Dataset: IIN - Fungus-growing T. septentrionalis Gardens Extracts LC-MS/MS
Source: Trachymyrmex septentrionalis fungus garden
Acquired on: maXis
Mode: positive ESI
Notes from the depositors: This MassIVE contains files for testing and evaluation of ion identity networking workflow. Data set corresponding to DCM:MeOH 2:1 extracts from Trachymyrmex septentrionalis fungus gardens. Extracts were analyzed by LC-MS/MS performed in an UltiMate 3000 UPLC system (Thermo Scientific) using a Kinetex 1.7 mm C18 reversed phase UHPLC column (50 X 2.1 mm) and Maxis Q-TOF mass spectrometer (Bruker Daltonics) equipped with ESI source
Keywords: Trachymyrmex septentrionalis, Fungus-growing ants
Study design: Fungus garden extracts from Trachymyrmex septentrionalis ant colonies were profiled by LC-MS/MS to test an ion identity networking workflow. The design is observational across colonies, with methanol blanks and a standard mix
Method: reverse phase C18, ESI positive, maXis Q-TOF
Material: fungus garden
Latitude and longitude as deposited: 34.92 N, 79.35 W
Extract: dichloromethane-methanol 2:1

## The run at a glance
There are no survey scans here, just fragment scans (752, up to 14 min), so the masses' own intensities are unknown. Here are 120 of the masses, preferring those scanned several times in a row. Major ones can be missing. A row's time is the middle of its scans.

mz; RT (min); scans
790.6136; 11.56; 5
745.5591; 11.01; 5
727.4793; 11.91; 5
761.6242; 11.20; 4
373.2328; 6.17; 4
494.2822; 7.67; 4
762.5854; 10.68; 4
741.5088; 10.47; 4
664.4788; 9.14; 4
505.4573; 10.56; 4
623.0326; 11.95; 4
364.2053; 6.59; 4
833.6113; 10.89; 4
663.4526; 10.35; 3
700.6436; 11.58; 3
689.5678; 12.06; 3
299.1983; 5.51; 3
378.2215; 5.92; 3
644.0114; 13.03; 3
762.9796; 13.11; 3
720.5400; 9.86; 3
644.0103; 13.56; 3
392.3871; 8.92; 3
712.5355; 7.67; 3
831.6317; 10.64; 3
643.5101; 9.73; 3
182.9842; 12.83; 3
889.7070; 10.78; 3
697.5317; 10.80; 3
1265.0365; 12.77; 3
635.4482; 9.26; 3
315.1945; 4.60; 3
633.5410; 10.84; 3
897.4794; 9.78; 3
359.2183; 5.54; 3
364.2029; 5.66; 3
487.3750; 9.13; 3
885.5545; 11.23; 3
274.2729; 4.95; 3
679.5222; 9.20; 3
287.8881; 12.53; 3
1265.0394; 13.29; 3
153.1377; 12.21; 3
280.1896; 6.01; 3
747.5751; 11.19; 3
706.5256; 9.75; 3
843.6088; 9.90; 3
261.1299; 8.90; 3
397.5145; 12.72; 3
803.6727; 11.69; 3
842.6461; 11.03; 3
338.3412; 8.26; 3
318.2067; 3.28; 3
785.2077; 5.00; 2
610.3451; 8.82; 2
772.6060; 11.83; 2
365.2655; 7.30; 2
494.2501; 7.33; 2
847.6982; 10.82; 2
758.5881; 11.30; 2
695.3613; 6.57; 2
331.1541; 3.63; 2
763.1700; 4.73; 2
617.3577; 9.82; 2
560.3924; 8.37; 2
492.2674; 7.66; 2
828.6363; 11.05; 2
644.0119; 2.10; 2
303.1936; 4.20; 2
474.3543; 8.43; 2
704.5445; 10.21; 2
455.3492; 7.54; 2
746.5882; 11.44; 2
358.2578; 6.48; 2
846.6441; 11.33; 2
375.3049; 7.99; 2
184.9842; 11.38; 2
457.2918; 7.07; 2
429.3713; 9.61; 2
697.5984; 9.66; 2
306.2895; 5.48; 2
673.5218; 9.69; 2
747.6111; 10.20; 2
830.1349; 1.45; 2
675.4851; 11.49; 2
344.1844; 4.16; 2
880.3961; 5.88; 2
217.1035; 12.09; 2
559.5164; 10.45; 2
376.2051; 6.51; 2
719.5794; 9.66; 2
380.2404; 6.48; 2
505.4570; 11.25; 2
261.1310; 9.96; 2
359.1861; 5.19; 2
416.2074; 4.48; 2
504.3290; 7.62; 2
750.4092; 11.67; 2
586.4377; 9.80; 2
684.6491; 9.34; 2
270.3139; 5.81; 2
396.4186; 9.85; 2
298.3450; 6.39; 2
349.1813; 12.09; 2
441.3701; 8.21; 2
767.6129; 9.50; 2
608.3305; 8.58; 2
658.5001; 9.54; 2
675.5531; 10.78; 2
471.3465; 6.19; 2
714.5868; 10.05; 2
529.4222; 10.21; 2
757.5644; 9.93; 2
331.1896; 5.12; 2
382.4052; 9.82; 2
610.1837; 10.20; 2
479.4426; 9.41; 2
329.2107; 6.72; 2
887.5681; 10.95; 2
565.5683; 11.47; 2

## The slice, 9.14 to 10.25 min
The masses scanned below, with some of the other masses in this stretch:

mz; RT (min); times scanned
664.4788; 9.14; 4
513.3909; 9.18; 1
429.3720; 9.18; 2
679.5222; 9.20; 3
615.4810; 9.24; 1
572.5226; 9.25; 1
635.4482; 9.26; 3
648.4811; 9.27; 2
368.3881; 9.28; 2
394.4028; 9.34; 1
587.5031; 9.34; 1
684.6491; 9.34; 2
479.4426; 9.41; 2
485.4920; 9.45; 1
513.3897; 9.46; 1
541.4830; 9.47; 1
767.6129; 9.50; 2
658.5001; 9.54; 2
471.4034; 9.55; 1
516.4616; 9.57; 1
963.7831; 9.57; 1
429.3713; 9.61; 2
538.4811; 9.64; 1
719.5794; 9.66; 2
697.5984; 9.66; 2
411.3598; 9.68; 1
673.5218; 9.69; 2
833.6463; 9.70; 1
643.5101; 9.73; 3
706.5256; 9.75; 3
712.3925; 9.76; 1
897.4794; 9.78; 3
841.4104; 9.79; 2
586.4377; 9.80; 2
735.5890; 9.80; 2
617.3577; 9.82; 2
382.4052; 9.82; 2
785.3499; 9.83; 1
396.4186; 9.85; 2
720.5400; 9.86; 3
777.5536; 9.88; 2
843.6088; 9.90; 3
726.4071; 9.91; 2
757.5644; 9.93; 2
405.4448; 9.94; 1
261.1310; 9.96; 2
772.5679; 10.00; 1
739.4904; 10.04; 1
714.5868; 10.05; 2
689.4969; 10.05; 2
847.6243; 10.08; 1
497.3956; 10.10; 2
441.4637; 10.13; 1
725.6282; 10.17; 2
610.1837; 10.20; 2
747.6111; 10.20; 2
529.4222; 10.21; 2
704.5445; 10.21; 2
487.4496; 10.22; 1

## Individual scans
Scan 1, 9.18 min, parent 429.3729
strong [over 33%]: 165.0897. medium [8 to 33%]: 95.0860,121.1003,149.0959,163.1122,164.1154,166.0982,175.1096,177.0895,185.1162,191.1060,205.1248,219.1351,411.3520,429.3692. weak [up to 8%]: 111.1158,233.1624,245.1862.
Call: Composition C29H49O2+; not identified further.
Annotated peaks: 95.0860 C7H11+; 111.1158 C8H15+; 121.1003 C9H13+; 149.0959 C10H13O+; 163.1122 C11H15O+; 165.0897 C10H13O2+; 177.0895 C11H13O2+; 191.1060 C12H15O2+; 429.3692 C29H49O2+ (precursor)

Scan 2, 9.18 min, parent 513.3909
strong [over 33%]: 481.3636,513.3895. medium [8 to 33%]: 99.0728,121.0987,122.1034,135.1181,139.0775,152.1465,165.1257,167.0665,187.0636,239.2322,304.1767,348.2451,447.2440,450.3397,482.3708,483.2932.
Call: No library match. Formula: undetermined. Losses from the precursor: CH4O to 481.3636. Fragments with one fitting formula: 135.1181 C10H15+.

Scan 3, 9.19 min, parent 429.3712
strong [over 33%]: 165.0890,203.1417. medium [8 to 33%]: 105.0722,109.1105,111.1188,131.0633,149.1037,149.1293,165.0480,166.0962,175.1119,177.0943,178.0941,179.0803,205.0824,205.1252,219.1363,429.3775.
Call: Best ion formula, uncertain: C29H49O2+. Some main peaks are unassigned, so the spectrum may be mixed.

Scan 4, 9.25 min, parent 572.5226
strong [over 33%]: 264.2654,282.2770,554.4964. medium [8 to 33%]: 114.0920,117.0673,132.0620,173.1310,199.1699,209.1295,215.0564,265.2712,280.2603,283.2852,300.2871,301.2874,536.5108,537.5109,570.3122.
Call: Best ion formula, uncertain: C34H70NO5+.

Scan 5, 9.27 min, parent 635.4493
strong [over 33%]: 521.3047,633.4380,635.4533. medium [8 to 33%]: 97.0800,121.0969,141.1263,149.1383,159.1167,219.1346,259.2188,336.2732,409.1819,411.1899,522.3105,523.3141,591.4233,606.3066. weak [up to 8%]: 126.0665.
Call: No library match. Formula: undetermined. Fragments with one fitting formula: 159.1167 C12H15+, 149.1383 C5H17N4O+.

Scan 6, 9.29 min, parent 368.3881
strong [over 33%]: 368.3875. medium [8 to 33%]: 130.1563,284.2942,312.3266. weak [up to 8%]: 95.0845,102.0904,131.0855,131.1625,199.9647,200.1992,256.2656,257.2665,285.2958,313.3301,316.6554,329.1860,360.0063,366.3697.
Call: Best ion formula, uncertain: C24H50NO+. This scan alone may not settle the call.

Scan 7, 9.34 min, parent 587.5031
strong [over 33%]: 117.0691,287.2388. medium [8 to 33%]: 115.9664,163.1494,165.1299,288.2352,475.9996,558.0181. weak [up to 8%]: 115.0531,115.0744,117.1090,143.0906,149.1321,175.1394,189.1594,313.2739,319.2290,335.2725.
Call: Best ion formula, uncertain: C38H67O4+.
Annotated peaks: 115.0531 C9H7+; 115.0744 C6H11O2+; 117.0691 C9H9+; 149.1321 C11H17+; 163.1494 C12H19+; 287.2388 C20H31O+; 313.2739 C19H37O3+; 319.2290 C20H31O3+

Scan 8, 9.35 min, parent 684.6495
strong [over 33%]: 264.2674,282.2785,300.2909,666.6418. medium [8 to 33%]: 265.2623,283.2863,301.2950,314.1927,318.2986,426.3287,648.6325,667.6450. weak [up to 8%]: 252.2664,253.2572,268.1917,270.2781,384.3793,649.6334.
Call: Ion C42H86NO5+, likely [M+H]+ of C42H85NO5; structure open.
Annotated peaks: 252.2664 C17H34N+; 264.2674 C18H34N+; 268.1917 C15H26NO3+; 270.2781 C17H36NO+; 282.2785 C18H36NO+; 300.2909 C18H38NO2+; 318.2986 C18H40NO3+; 648.6325 C42H82NO3+ (2 H2O lost); 666.6418 C42H84NO4+ (H2O lost)

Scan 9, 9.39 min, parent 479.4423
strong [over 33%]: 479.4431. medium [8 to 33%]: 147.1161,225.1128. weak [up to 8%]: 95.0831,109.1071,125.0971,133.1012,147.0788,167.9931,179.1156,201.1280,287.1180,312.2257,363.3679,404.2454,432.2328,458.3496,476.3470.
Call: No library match. Formula: undetermined. Fragments with one fitting formula: 133.1012 C10H13+, 125.0971 C8H13O+.

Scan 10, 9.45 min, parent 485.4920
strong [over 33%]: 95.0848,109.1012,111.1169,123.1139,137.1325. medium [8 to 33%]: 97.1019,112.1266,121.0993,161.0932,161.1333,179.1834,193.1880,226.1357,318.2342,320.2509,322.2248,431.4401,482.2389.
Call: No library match. Formula: undetermined. Fragments with one fitting formula: 161.1333 C12H17+, 137.1325 C10H17+, 111.1169 C8H15+, 109.1012 C8H13+, 97.1019 C7H13+.

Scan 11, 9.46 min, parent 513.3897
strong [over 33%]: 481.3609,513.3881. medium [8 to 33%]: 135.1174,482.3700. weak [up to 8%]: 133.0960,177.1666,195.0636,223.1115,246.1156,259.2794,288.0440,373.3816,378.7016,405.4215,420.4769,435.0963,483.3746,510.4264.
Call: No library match. Candidate ion formulas, none certain: C28H53N2O6+ 0.14. Losses from the precursor: CH4O to 481.3609. Fragments with one fitting formula: 135.1174 C10H15+, 133.0960 C5H13N2O2+.

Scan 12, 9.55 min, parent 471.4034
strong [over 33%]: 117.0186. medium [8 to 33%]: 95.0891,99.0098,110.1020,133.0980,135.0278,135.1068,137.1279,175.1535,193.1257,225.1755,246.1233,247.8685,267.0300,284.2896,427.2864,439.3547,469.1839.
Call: Best ion formula, uncertain: C28H55O5+. Some main peaks are unassigned, so the spectrum may be mixed.

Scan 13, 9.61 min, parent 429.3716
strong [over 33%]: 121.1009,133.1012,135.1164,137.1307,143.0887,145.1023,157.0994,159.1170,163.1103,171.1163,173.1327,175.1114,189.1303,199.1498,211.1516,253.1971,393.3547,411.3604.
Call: Ion C29H49O2+, likely [M+H]+ of C29H48O2; structure open. Likely class: Steroids and steroid derivatives.
Annotated peaks: 121.1009 C9H13+; 133.1012 C10H13+; 135.1164 C10H15+; 145.1023 C11H13+; 159.1170 C12H15+; 163.1103 C11H15O+; 171.1163 C13H15+; 173.1327 C13H17+; 175.1114 C12H15O+; 393.3547 C29H45+ (2 H2O lost); 411.3604 C29H47O+ (H2O lost)

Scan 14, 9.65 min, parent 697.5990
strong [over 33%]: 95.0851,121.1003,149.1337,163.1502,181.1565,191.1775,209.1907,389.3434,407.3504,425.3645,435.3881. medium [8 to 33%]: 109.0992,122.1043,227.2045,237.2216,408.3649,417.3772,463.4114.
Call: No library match. Formula: undetermined. Fragments with one fitting formula: 149.1337 C11H17+.

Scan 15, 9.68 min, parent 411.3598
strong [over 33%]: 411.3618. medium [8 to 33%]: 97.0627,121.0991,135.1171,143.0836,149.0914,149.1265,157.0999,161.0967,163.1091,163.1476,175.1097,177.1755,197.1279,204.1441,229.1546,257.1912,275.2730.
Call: Best ion formula, uncertain: C29H47O+.

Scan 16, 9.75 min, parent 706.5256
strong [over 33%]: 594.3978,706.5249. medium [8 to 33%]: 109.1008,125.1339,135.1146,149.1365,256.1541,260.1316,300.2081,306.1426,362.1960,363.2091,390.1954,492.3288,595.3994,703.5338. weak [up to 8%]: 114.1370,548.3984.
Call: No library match. Formula: undetermined. Fragments with one fitting formula: 109.1008 C8H13+.

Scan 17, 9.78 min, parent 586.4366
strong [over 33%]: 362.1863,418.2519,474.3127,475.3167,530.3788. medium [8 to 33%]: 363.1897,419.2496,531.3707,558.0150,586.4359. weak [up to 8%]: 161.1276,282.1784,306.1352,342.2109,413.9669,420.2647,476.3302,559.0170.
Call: Ion C36H61NO3P+, likely [M+H]+ of C36H60NO3P; structure open.
Possible structures for C36H60NO3P [M+H]+ (probability): CCCCN(CCCC)P(=O)(Oc1ccc(C(C)(C)C)cc1C(C)(C)C)Oc1ccc(C(C)(C)C)cc1C(C)(C)C (in silico) (0.11); CC(C)(C)c1cc(C(C)(C)C)c(OP(N)(=O)Oc2c(C(C)(C)C)cc(C(C)(C)C)cc2C(C)(C)C)c(C(C)(C)C)c1 (in silico) (0.03); something else (0.86)
Annotated peaks: 362.1863 C20H29NO3P+; 418.2519 C24H37NO3P+ (C12H24 lost); 420.2647 C24H39NO3P+ (C12H22 lost); 474.3127 C28H45NO3P+ (C8H16 lost); 476.3302 C28H47NO3P+ (C8H14 lost); 530.3788 C32H53NO3P+ (C4H8 lost); 586.4359 C36H61NO3P+ (precursor)

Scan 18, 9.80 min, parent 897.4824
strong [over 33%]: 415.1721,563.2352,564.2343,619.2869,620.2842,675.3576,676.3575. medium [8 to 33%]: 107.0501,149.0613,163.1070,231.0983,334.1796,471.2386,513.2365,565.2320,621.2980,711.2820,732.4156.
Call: Best ion formula, uncertain: C53H69O12+.
Possible structures for C53H68O12 [M+H]+ (probability): CC(C)(C)c1cc(CCC(=O)OCC(COC(=O)CCc2ccc(O)cc2)(COC(=O)CCc2ccc(O)cc2)COC(=O)CCc2cc(C(C)(C)C)c(O)c(C(C)(C)C)c2)ccc1O (in silico) (0.14); something else (0.86)
Annotated peaks: 107.0501 C7H7O+; 471.2386 C27H35O7+; 513.2365 C25H37O11+; 565.2320 C28H37O12+; 619.2869 C36H43O9+; 675.3576 C40H51O9+; 711.2820 C41H43O11+ (C12H26O lost)

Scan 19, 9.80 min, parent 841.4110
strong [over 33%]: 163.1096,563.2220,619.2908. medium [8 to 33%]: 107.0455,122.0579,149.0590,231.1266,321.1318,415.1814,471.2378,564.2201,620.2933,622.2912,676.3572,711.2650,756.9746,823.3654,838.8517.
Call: Best ion formula, uncertain: C49H61O12+. This scan alone may not settle the call.

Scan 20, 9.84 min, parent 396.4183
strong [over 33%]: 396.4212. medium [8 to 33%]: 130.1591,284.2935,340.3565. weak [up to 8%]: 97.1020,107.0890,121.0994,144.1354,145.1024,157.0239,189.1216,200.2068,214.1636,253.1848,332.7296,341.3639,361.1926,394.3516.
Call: Tentatively amylamine-C21:0, CCCCCCCCCCCCCCCCCCCCC(=O)NCCCCC or a related isomer (C26H53NO, [M+H]+). This scan alone may not settle the call.
Annotated peaks: 97.1020 C7H13+; 130.1591 C8H20N+; 284.2935 C18H38NO+ (C8H16 lost); 340.3565 C22H46NO+ (C4H8 lost); 396.4212 C26H54NO+ (precursor)

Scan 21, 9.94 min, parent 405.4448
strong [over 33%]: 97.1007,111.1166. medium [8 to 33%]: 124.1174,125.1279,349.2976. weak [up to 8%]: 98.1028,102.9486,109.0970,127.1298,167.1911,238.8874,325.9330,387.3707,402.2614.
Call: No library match. Candidate ion formulas, none certain: C29H57+ 0.20. Fragments with one fitting formula: 111.1166 C8H15+, 97.1007 C7H13+.

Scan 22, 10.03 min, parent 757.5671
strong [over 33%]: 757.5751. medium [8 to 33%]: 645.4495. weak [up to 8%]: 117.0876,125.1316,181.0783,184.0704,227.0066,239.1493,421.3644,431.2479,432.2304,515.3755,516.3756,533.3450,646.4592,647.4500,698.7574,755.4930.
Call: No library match. Formula: undetermined. Fragments with one fitting formula: 125.1316 C9H17+.

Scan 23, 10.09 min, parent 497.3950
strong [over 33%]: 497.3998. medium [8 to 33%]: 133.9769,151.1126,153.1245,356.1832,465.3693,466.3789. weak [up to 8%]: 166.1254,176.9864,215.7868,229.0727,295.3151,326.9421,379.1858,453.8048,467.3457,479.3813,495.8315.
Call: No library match. Formula: undetermined. Losses from the precursor: CH4O to 465.3693. Fragments with one fitting formula: 151.1126 C10H15O+.

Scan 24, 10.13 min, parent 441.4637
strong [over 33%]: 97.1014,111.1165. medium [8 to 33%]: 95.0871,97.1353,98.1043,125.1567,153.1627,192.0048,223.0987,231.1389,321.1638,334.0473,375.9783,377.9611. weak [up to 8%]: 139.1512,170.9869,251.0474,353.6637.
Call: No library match. Candidate ion formulas, none certain: C29H61O2+ 0.31. Fragments with one fitting formula: 153.1627 C11H21+, 111.1165 C8H15+, 97.1014 C7H13+.

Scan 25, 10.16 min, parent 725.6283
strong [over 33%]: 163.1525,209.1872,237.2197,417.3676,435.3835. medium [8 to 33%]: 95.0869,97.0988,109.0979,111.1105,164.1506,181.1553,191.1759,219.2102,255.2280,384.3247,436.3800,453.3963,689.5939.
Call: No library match. Formula: undetermined.

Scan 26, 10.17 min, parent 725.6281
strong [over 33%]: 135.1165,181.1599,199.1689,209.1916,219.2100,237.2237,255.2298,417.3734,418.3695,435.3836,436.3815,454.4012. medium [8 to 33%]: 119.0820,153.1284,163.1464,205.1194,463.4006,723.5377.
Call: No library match. Formula: undetermined. Fragments with one fitting formula: 153.1284 C10H17O+, 135.1165 C10H15+.

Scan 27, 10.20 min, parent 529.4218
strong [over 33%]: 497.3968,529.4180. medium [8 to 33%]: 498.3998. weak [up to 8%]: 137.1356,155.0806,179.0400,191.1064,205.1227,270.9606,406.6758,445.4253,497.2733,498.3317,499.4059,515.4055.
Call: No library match. Candidate ion formulas, none certain: C29H57N2O6+ 0.12. Losses from the precursor: CH4O to 497.3968.

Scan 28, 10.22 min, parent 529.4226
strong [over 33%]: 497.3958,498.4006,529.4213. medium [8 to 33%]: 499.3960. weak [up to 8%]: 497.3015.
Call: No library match. Candidate ion formulas, none certain: C29H57N2O6+ 0.09. Losses from the precursor: CH4O to 497.3958.

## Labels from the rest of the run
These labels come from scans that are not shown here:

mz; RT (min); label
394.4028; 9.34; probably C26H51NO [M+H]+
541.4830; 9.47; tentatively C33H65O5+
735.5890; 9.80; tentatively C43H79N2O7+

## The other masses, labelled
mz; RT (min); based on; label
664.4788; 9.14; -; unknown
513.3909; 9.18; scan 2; unknown
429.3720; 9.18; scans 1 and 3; C29H49O2+
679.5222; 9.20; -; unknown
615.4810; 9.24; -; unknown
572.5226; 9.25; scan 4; tentatively C34H70NO5+
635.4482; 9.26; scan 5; unknown
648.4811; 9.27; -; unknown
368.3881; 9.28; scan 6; tentatively C24H50NO+
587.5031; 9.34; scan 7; tentatively C38H67O4+
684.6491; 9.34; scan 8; probably C42H85NO5 [M+H]+
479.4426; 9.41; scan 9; unknown
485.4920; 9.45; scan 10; unknown
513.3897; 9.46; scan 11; unknown
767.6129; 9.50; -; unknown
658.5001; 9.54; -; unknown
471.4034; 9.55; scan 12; tentatively C28H55O5+ (the spectrum may be mixed)
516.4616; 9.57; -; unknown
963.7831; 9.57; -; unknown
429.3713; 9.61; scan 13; probably C29H48O2 [M+H]+
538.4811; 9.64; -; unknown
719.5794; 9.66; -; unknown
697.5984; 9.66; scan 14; unknown
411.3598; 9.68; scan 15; tentatively C29H47O+
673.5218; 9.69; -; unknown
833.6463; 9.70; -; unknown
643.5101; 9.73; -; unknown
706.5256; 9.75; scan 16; unknown
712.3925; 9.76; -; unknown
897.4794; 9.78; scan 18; tentatively C53H69O12+
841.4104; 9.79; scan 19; tentatively C49H61O12+
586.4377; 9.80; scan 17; probably C36H60NO3P [M+H]+
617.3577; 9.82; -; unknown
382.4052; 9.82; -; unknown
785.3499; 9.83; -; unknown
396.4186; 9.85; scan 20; tentatively amylamine-C21:0 or an isomer, C26H53NO [M+H]+
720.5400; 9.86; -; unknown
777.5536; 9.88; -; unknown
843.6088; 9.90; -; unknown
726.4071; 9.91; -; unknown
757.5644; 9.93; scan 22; unknown
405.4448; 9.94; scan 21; unknown
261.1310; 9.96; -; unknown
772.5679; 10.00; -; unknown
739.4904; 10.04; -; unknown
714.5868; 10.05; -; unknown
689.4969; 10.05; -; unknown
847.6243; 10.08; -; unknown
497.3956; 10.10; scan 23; unknown
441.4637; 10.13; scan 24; unknown
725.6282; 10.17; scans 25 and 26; unknown
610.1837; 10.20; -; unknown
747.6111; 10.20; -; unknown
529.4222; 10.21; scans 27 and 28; unknown
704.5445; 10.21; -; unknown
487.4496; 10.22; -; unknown